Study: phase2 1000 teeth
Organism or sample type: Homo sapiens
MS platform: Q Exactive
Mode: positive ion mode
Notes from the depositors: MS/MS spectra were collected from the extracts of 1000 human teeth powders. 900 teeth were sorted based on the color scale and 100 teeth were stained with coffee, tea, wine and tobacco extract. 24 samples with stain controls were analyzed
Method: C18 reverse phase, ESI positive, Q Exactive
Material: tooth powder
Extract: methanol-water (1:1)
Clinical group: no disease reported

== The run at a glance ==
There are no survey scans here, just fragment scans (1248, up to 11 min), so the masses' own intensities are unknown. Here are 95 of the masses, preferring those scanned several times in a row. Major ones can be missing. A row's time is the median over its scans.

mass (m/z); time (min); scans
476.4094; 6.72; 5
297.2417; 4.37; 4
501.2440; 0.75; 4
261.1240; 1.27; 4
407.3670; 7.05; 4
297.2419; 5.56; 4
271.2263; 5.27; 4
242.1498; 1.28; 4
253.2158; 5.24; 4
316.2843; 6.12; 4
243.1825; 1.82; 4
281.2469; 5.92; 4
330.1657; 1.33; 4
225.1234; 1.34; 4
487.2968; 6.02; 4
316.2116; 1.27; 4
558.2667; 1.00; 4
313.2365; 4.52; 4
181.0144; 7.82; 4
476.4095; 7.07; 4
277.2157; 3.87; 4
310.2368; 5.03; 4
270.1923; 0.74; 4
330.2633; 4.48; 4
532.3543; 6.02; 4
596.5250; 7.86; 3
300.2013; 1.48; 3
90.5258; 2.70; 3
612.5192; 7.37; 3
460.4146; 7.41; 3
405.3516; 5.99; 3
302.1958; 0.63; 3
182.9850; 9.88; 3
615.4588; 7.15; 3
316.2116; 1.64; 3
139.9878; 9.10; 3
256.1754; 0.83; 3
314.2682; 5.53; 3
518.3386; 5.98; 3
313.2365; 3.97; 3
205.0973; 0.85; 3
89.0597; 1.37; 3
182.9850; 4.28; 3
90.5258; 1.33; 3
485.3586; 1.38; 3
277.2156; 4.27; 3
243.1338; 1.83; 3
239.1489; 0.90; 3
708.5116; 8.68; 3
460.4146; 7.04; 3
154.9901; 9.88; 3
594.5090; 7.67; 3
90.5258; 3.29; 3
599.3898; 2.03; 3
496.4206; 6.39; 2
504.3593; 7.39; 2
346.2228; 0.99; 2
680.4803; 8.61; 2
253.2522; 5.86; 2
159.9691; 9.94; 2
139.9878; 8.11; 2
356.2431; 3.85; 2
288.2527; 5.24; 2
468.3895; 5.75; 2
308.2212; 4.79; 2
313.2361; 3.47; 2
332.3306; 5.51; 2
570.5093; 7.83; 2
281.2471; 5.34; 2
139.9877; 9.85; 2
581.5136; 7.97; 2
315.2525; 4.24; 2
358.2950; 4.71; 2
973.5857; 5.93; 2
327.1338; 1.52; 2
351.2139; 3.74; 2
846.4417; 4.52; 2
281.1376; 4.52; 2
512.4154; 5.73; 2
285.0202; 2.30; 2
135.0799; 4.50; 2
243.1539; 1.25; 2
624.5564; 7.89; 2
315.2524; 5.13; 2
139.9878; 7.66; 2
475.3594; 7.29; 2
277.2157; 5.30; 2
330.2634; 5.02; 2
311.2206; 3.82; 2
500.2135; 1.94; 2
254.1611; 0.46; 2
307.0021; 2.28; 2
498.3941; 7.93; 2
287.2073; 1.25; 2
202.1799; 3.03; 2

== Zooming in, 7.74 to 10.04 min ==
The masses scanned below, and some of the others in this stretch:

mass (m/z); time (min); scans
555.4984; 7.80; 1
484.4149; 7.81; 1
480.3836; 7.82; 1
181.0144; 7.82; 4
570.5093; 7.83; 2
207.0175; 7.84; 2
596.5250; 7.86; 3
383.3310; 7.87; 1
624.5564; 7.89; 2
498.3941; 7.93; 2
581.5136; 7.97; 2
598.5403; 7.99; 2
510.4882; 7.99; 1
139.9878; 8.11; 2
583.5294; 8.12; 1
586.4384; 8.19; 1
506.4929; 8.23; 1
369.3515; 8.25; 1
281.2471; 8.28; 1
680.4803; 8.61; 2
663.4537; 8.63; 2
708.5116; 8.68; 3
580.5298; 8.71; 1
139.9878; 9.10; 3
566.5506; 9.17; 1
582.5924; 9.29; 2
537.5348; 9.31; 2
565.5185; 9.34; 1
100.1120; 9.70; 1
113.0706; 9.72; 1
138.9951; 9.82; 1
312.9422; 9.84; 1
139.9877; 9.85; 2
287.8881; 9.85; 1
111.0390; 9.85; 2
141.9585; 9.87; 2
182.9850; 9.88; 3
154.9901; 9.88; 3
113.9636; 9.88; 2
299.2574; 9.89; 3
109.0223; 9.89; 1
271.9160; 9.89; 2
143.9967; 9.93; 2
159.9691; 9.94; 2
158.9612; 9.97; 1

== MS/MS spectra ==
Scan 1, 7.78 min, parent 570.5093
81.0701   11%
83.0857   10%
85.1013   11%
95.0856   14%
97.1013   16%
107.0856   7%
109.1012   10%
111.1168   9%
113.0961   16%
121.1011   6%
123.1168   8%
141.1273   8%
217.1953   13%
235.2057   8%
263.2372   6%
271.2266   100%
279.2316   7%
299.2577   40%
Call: Likely formula C34H64O5 ([M+NH4]+, ion C34H68NO5+). Confidence 0.99.
Fragment ions: 81.0701: C6H9+; 83.0857: C6H11+; 85.1013: C6H13+; 95.0856: C7H11+; 97.1013: C7H13+; 107.0856: C8H11+; 109.1012: C8H13+; 111.1168: C8H15+; 113.0961: C7H13O+; 121.1011: C9H13+; 123.1168: C9H15+; 141.1273: C9H17O+; 217.1953: C16H25+; 235.2057: C16H27O+; 263.2372: C18H31O+; 271.2266: C16H31O3+; 279.2316: C18H31O2+; 299.2577: C18H35O3+

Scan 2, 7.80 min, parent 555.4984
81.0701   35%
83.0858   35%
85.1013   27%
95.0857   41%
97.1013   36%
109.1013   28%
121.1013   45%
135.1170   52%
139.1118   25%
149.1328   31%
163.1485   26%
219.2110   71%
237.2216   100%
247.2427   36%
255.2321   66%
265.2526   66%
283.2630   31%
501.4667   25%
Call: Likely formula C34H66O5 ([M+H]+, ion C34H67O5+). Confidence 0.96. Class: Fatty Acyls.
Fragment ions: 81.0701: C6H9+; 83.0858: C6H11+; 85.1013: C6H13+; 95.0857: C7H11+; 97.1013: C7H13+; 109.1013: C8H13+; 121.1013: C9H13+; 135.1170: C10H15+; 139.1118: C9H15O+; 149.1328: C11H17+; 163.1485: C12H19+; 219.2110: C16H27+; 237.2216: C16H29O+; 247.2427: C18H31+; 255.2321: C16H31O2+; 265.2526: C18H33O+; 283.2630: C18H35O2+; 501.4667: C34H61O2+ (3 H2O lost)

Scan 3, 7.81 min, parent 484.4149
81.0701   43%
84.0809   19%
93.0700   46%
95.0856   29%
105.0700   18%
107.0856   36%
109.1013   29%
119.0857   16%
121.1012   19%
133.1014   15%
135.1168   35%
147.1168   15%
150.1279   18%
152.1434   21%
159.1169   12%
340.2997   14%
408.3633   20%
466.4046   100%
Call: Ion formula C32H54NO2+; adduct and structure open. Confidence 1.00.
Fragment ions: 81.0701: C6H9+; 84.0809: C5H10N+; 93.0700: C7H9+; 95.0856: C7H11+; 105.0700: C8H9+; 107.0856: C8H11+; 109.1013: C8H13+; 119.0857: C9H11+; 121.1012: C9H13+; 133.1014: C10H13+; 135.1168: C10H15+; 147.1168: C11H15+; 150.1279: C10H16N+; 152.1434: C10H18N+; 159.1169: C12H15+; 340.2997: C24H38N+ (C8H16O2 lost); 408.3633: C29H46N+ (C3H8O2 lost); 466.4046: C32H52NO+ (H2O lost)

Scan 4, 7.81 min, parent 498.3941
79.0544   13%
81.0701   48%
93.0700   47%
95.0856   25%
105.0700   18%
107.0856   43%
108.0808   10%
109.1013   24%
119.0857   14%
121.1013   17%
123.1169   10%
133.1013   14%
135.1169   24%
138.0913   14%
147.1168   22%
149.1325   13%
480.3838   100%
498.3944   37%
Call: Ion formula C32H52NO3+; adduct and structure open. Confidence 0.99.
Fragment ions: 79.0544: C6H7+; 81.0701: C6H9+; 93.0700: C7H9+; 95.0856: C7H11+; 105.0700: C8H9+; 107.0856: C8H11+; 108.0808: C7H10N+; 109.1013: C8H13+; 119.0857: C9H11+; 121.1013: C9H13+; 123.1169: C9H15+; 133.1013: C10H13+; 135.1169: C10H15+; 138.0913: C8H12NO+; 147.1168: C11H15+; 149.1325: C11H17+; 480.3838: C32H50NO2+ (H2O lost); 498.3944: C32H52NO3+ precursor

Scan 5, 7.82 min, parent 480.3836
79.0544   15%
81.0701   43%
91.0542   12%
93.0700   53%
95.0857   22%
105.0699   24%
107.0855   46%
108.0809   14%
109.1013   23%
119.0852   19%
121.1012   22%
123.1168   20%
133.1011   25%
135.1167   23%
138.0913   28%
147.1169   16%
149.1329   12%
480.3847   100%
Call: Ion formula C32H50NO2+; adduct and structure open. Confidence 0.93.
Fragment ions: 79.0544: C6H7+; 81.0701: C6H9+; 91.0542: C7H7+; 93.0700: C7H9+; 95.0857: C7H11+; 105.0699: C8H9+; 107.0855: C8H11+; 108.0809: C7H10N+; 109.1013: C8H13+; 119.0852: C9H11+; 121.1012: C9H13+; 123.1168: C9H15+; 133.1011: C10H13+; 135.1167: C10H15+; 138.0913: C8H12NO+; 147.1169: C11H15+; 149.1329: C11H17+; 480.3847: C32H50NO2+ precursor

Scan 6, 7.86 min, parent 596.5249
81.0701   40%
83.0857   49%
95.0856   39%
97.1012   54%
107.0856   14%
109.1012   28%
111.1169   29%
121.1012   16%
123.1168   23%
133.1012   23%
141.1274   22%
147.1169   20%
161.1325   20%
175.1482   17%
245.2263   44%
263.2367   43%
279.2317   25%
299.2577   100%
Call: Likely formula C36H66O5 ([M+NH4]+, ion C36H70NO5+). Confidence 0.74.
Fragment ions: 81.0701: C6H9+; 83.0857: C6H11+; 95.0856: C7H11+; 97.1012: C7H13+; 107.0856: C8H11+; 109.1012: C8H13+; 111.1169: C8H15+; 121.1012: C9H13+; 123.1168: C9H15+; 133.1012: C10H13+; 141.1274: C9H17O+; 147.1169: C11H15+; 161.1325: C12H17+; 175.1482: C13H19+; 245.2263: C18H29+; 263.2367: C18H31O+; 279.2317: C18H31O2+; 299.2577: C18H35O3+

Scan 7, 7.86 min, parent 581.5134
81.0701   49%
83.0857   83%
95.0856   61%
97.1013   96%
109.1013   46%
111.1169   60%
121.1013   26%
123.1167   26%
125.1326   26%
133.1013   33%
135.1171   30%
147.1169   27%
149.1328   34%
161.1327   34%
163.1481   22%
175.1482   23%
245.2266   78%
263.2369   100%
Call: Best ion formula, uncertain: C36H69O5+. Confidence 0.72.
Fragment ions: 81.0701: C6H9+; 83.0857: C6H11+; 95.0856: C7H11+; 97.1013: C7H13+; 109.1013: C8H13+; 111.1169: C8H15+; 121.1013: C9H13+; 123.1167: C9H15+; 125.1326: C9H17+; 133.1013: C10H13+; 135.1171: C10H15+; 147.1169: C11H15+; 149.1328: C11H17+; 161.1327: C12H17+; 163.1481: C12H19+; 175.1482: C13H19+; 245.2266: C18H29+; 263.2369: C18H31O+

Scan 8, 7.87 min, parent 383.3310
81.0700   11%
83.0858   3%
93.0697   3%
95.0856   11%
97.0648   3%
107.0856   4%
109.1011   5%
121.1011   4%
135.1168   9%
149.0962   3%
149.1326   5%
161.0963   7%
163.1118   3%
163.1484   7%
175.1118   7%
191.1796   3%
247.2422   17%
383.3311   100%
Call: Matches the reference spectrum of Cholest-4,6-Dien-3-One. Formula C27H42O, ion [M+H]+, structure CC(C)CCCC(C)C1CCC2C3C=CC4=CC(=O)CCC4(C)C3CCC12C. Ambiguous: CC(C)CCCC(C)C1CCC2C3=CC=C4CC(=O)CCC4(C)C3CCC21C fits too. Compound class: Steroids and steroid derivatives.
Fragment ions: 81.0700: C6H9+; 83.0858: C6H11+; 93.0697: C7H9+; 95.0856: C7H11+; 97.0648: C6H9O+; 107.0856: C8H11+; 109.1011: C8H13+; 121.1011: C9H13+; 135.1168: C10H15+; 149.0962: C10H13O+; 149.1326: C11H17+; 161.0963: C11H13O+; 163.1118: C11H15O+; 163.1484: C12H19+; 175.1118: C12H15O+; 191.1796: C14H23+ (C13H20O lost); 247.2422: C18H31+ (C9H12O lost); 383.3311: C27H43O+ precursor

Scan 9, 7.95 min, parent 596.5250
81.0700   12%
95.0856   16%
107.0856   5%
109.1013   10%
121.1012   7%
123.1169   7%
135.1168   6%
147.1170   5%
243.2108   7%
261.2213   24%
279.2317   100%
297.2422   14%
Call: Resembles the [M+NH4]+ spectrum of *OC1CCC2(C)C(CCC3C2CC(=O)C2(C)C(C(C)CCC(=O)O)CCC32)C1 with * = one 18:1 acyl chain (m/z 672.5562); the precursor differs by -C6H4. 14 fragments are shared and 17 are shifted. Ion C36H70NO5+, neutral C36H66O5. The scaffold is a hypothesis.
Fragment ions: 81.0700: C6H9+; 95.0856: C7H11+; 107.0856: C8H11+; 109.1013: C8H13+; 121.1012: C9H13+; 123.1169: C9H15+; 135.1168: C10H15+; 147.1170: C11H15+; 243.2108: C18H27+; 261.2213: C18H29O+; 279.2317: C18H31O2+; 297.2422: C18H33O3+

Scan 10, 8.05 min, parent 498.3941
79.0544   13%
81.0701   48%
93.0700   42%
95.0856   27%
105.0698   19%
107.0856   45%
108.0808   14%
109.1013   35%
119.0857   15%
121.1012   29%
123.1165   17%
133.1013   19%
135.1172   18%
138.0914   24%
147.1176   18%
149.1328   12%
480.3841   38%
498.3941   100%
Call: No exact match. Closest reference: Protopanaxatriol, CC(C)=CCCC(C)(O)C1CCC2(C)C1C(O)CC1C3(C)CCC(O)C(C)(C)C3C(O)CC12C ([M+H-2H2O]+ 441.3727), shifted by +57.0215 (+C2H3NO). (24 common, 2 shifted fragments) That gives C32H52NO3+. The link is tentative.
Fragment ions: 79.0544: C6H7+; 81.0701: C6H9+; 93.0700: C7H9+; 95.0856: C7H11+; 105.0698: C8H9+; 107.0856: C8H11+; 109.1013: C8H13+; 119.0857: C9H11+; 121.1012: C9H13+; 123.1165: C9H15+; 133.1013: C10H13+; 135.1172: C10H15+; 138.0914: C8H12NO+; 147.1176: C11H15+; 149.1328: C11H17+; 480.3841: C32H50NO2+ (H2O lost); 498.3941: C32H52NO3+ precursor

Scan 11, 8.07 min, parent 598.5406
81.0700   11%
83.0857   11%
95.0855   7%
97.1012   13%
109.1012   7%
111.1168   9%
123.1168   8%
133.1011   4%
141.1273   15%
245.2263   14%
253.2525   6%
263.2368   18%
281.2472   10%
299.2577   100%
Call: Likely formula C36H68O5 ([M+NH4]+, ion C36H72NO5+). Confidence 0.89.
Fragment ions: 81.0700: C6H9+; 83.0857: C6H11+; 95.0855: C7H11+; 97.1012: C7H13+; 109.1012: C8H13+; 111.1168: C8H15+; 123.1168: C9H15+; 133.1011: C10H13+; 141.1273: C9H17O+; 245.2263: C18H29+; 253.2525: C17H33O+; 263.2368: C18H31O+; 281.2472: C18H33O2+; 299.2577: C18H35O3+

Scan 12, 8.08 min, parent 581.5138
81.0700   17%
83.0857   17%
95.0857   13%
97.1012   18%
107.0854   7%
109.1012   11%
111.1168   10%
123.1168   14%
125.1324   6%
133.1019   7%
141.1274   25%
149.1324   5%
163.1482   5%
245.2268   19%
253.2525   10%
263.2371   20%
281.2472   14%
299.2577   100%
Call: Appears at about the same time as scan 11, and the two masses fit one molecule, C36H68O5, as [M+NH4]+ there and [M+H]+ here. The ion is then C36H69O5+.
Fragment ions: 81.0700: C6H9+; 83.0857: C6H11+; 95.0857: C7H11+; 97.1012: C7H13+; 107.0854: C8H11+; 109.1012: C8H13+; 111.1168: C8H15+; 123.1168: C9H15+; 125.1324: C9H17+; 133.1019: C10H13+; 141.1274: C9H17O+; 149.1324: C11H17+; 163.1482: C12H19+; 245.2268: C18H29+; 253.2525: C17H33O+; 263.2371: C18H31O+; 281.2472: C18H33O2+; 299.2577: C18H35O3+

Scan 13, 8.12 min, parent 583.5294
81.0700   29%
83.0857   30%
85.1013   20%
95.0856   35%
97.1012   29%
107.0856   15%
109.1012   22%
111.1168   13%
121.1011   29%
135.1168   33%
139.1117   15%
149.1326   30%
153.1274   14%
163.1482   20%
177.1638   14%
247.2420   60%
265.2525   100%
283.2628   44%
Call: Likely formula C36H70O5 ([M+H]+, ion C36H71O5+). Confidence 0.93. Class: Fatty Acyls.
Fragment ions: 81.0700: C6H9+; 83.0857: C6H11+; 85.1013: C6H13+; 95.0856: C7H11+; 97.1012: C7H13+; 107.0856: C8H11+; 109.1012: C8H13+; 111.1168: C8H15+; 121.1011: C9H13+; 135.1168: C10H15+; 139.1117: C9H15O+; 149.1326: C11H17+; 153.1274: C10H17O+; 163.1482: C12H19+; 177.1638: C13H21+; 247.2420: C18H31+; 265.2525: C18H33O+; 283.2628: C18H35O2+
Structure candidates for C36H70O5 [M+H]+, most likely first: 0.17 12-(12-hydroxyoctadecanoyloxy)octadecanoic acid, CCCCCCC(O)CCCCCCCCCCC(=O)OC(CCCCCC)CCCCCCCCCCC(=O)O; 0.05 12-(7-hydroxyoctadecanoyloxy)octadecanoic acid, CCCCCCCCCCCC(O)CCCCCC(=O)OC(CCCCCC)CCCCCCCCCCC(=O)O; 0.03 8-hydroxyoctadecanoyl 8-hydroxyoctadecanoate, CCCCCCCCCCC(O)CCCCCCC(=O)OC(=O)CCCCCCC(O)CCCCCCCCCC; 0.75 not listed

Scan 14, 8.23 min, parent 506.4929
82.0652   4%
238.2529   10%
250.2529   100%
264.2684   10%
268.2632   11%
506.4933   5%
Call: Likely formula C33H65NO3 ([M+H-H2O]+, ion C33H64NO2+). Confidence 0.99. Class: Sphingolipids.
Fragment ions: 82.0652: C5H8N+; 238.2529: C16H32N+; 250.2529: C17H32N+; 264.2684: C18H34N+; 268.2632: C17H34NO+; 506.4933: C33H64NO2+ precursor

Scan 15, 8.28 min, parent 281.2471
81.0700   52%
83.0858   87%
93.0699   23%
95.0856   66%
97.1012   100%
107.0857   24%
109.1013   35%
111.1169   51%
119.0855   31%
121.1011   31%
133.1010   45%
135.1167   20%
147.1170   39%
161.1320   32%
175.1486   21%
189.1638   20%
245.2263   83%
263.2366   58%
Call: Ion formula C18H33O2+; adduct and structure open. Confidence 1.00. Class: Fatty Acyls.
Fragment ions: 81.0700: C6H9+; 83.0858: C6H11+ (C12H22O2 lost); 93.0699: C7H9+ (C11H24O2 lost); 95.0856: C7H11+ (C11H22O2 lost); 97.1012: C7H13+ (C11H20O2 lost); 107.0857: C8H11+ (C10H22O2 lost); 109.1013: C8H13+ (C10H20O2 lost); 111.1169: C8H15+ (C10H18O2 lost); 119.0855: C9H11+; 121.1011: C9H13+ (C9H20O2 lost); 133.1010: C10H13+; 135.1167: C10H15+ (C8H18O2 lost); 147.1170: C11H15+; 245.2263: C18H29+ (2 H2O lost); 263.2366: C18H31O+ (H2O lost)

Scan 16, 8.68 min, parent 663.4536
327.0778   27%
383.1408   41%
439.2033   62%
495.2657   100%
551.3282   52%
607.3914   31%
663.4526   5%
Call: [M+H]+, C42H63O4P, CC(C)(C)c1ccc(OP(=O)(Oc2ccc(C(C)(C)C)cc2C(C)(C)C)Oc2ccc(C(C)(C)C)cc2C(C)(C)C)c(C(C)(C)C)c1, Tris(2,4-di-tert-butylphenyl)phosphate [level 2]. Class: Organic acids and derivatives / Organic phosphoric acids and derivatives.
Fragment ions: 383.1408: C22H24O4P+; 439.2033: C26H32O4P+; 495.2657: C30H40O4P+ (C12H24 lost); 551.3282: C34H48O4P+ (C8H16 lost); 607.3914: C38H56O4P+ (C4H8 lost); 663.4526: C42H64O4P+ precursor

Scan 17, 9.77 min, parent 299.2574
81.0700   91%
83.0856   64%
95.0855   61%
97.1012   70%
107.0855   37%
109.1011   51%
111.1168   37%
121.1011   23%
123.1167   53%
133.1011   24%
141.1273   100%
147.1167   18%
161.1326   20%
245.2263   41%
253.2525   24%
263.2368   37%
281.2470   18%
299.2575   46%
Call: Ion formula C18H35O3+; adduct and structure open. Confidence 1.00.
Fragment ions: 81.0700: C6H9+; 83.0856: C6H11+; 95.0855: C7H11+; 97.1012: C7H13+; 107.0855: C8H11+; 109.1011: C8H13+ (C10H22O3 lost); 111.1168: C8H15+ (C10H20O3 lost); 121.1011: C9H13+; 123.1167: C9H15+ (C9H20O3 lost); 133.1011: C10H13+; 141.1273: C9H17O+ (C9H18O2 lost); 147.1167: C11H15+; 161.1326: C12H17+; 245.2263: C18H29+ (3 H2O lost); 253.2525: C17H33O+ (CH2O2 lost); 263.2368: C18H31O+ (2 H2O lost); 281.2470: C18H33O2+ (H2O lost); 299.2575: C18H35O3+ precursor

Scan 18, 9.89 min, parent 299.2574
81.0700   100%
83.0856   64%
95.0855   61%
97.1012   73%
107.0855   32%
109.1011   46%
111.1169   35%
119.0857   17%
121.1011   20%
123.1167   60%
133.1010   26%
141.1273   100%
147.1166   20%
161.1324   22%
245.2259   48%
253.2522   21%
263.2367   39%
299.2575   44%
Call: Ion formula C18H35O3+; adduct and structure open. Confidence 1.00.
Fragment ions: 81.0700: C6H9+; 83.0856: C6H11+; 95.0855: C7H11+; 97.1012: C7H13+; 107.0855: C8H11+; 109.1011: C8H13+ (C10H22O3 lost); 111.1169: C8H15+ (C10H20O3 lost); 119.0857: C9H11+; 121.1011: C9H13+; 123.1167: C9H15+ (C9H20O3 lost); 133.1010: C10H13+; 141.1273: C9H17O+ (C9H18O2 lost); 147.1166: C11H15+; 161.1324: C12H17+; 245.2259: C18H29+ (3 H2O lost); 253.2522: C17H33O+ (CH2O2 lost); 263.2367: C18H31O+ (2 H2O lost); 299.2575: C18H35O3+ precursor

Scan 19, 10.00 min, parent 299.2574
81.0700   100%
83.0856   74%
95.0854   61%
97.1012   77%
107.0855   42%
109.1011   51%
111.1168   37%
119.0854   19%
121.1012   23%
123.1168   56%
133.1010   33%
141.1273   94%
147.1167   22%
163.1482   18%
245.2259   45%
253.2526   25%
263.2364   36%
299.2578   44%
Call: Ion formula C18H35O3+; adduct and structure open. Confidence 1.00.
Fragment ions: 81.0700: C6H9+; 83.0856: C6H11+; 95.0854: C7H11+; 97.1012: C7H13+; 107.0855: C8H11+; 109.1011: C8H13+ (C10H22O3 lost); 111.1168: C8H15+ (C10H20O3 lost); 119.0854: C9H11+; 121.1012: C9H13+; 123.1168: C9H15+ (C9H20O3 lost); 133.1010: C10H13+; 141.1273: C9H17O+ (C9H18O2 lost); 147.1167: C11H15+; 163.1482: C12H19+; 245.2259: C18H29+ (3 H2O lost); 253.2526: C17H33O+ (CH2O2 lost); 263.2364: C18H31O+ (2 H2O lost); 299.2578: C18H35O3+ precursor

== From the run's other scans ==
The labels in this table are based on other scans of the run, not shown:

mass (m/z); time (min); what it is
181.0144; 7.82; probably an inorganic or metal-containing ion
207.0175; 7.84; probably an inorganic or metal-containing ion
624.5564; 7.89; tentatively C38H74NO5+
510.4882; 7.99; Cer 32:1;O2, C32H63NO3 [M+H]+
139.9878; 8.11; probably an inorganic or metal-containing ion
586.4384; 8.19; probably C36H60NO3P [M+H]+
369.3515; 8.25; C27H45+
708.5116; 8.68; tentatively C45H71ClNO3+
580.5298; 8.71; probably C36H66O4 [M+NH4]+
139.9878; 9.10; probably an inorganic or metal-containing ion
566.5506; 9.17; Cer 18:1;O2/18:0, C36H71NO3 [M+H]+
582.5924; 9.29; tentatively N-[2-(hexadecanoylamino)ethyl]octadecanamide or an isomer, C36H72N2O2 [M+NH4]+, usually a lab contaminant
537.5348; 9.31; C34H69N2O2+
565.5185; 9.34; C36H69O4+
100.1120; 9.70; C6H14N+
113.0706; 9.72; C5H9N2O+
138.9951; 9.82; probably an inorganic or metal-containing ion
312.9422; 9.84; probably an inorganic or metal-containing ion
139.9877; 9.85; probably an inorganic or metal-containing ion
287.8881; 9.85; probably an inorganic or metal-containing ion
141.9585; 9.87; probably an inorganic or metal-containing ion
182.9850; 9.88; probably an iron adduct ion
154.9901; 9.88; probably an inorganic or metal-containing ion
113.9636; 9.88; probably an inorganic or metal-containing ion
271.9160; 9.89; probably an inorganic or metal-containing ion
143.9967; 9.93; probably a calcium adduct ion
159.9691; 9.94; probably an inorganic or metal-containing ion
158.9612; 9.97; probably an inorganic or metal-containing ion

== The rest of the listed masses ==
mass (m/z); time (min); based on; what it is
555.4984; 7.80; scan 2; probably C34H66O5 [M+H]+
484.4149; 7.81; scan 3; C32H54NO2+
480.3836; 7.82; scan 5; C32H50NO2+
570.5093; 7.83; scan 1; probably C34H64O5 [M+NH4]+
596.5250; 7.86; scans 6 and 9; probably C36H66O5 [M+NH4]+
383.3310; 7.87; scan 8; putatively Cholest-4,6-Dien-3-One or an isomer, C27H42O [M+H]+
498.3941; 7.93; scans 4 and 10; C32H52NO3+
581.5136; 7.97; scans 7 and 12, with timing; probably [M+H]+ of the molecule that gives 598.5403 (C36H68O5)
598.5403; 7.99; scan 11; probably C36H68O5 [M+NH4]+
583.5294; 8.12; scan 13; probably C36H70O5 [M+H]+
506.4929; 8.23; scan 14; probably C33H65NO3 [M+H-H2O]+
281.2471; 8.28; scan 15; C18H33O2+
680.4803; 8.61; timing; probably [M+NH4]+ of the molecule that gives 663.4537 (putatively Tris(2,4-di-tert-butylphenyl)phosphate), usually a lab contaminant
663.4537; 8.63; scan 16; putatively Tris(2,4-di-tert-butylphenyl)phosphate, C42H63O4P [M+H]+, usually a lab contaminant
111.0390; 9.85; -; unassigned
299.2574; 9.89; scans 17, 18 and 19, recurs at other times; C18H35O3+ (perhaps background, or a peak's tail)
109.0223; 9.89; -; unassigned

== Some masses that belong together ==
- At 7.99 min, 2 masses probably come from one molecule, C36H68O5: 598.5403 [M+NH4]+ and 581.5136 [M+H]+.
- At 8.63 min, 2 masses probably come from one molecule, putatively Tris(2,4-di-tert-butylphenyl)phosphate (C42H63O4P), usually a lab contaminant: 663.4537 [M+H]+ and 680.4803 [M+NH4]+.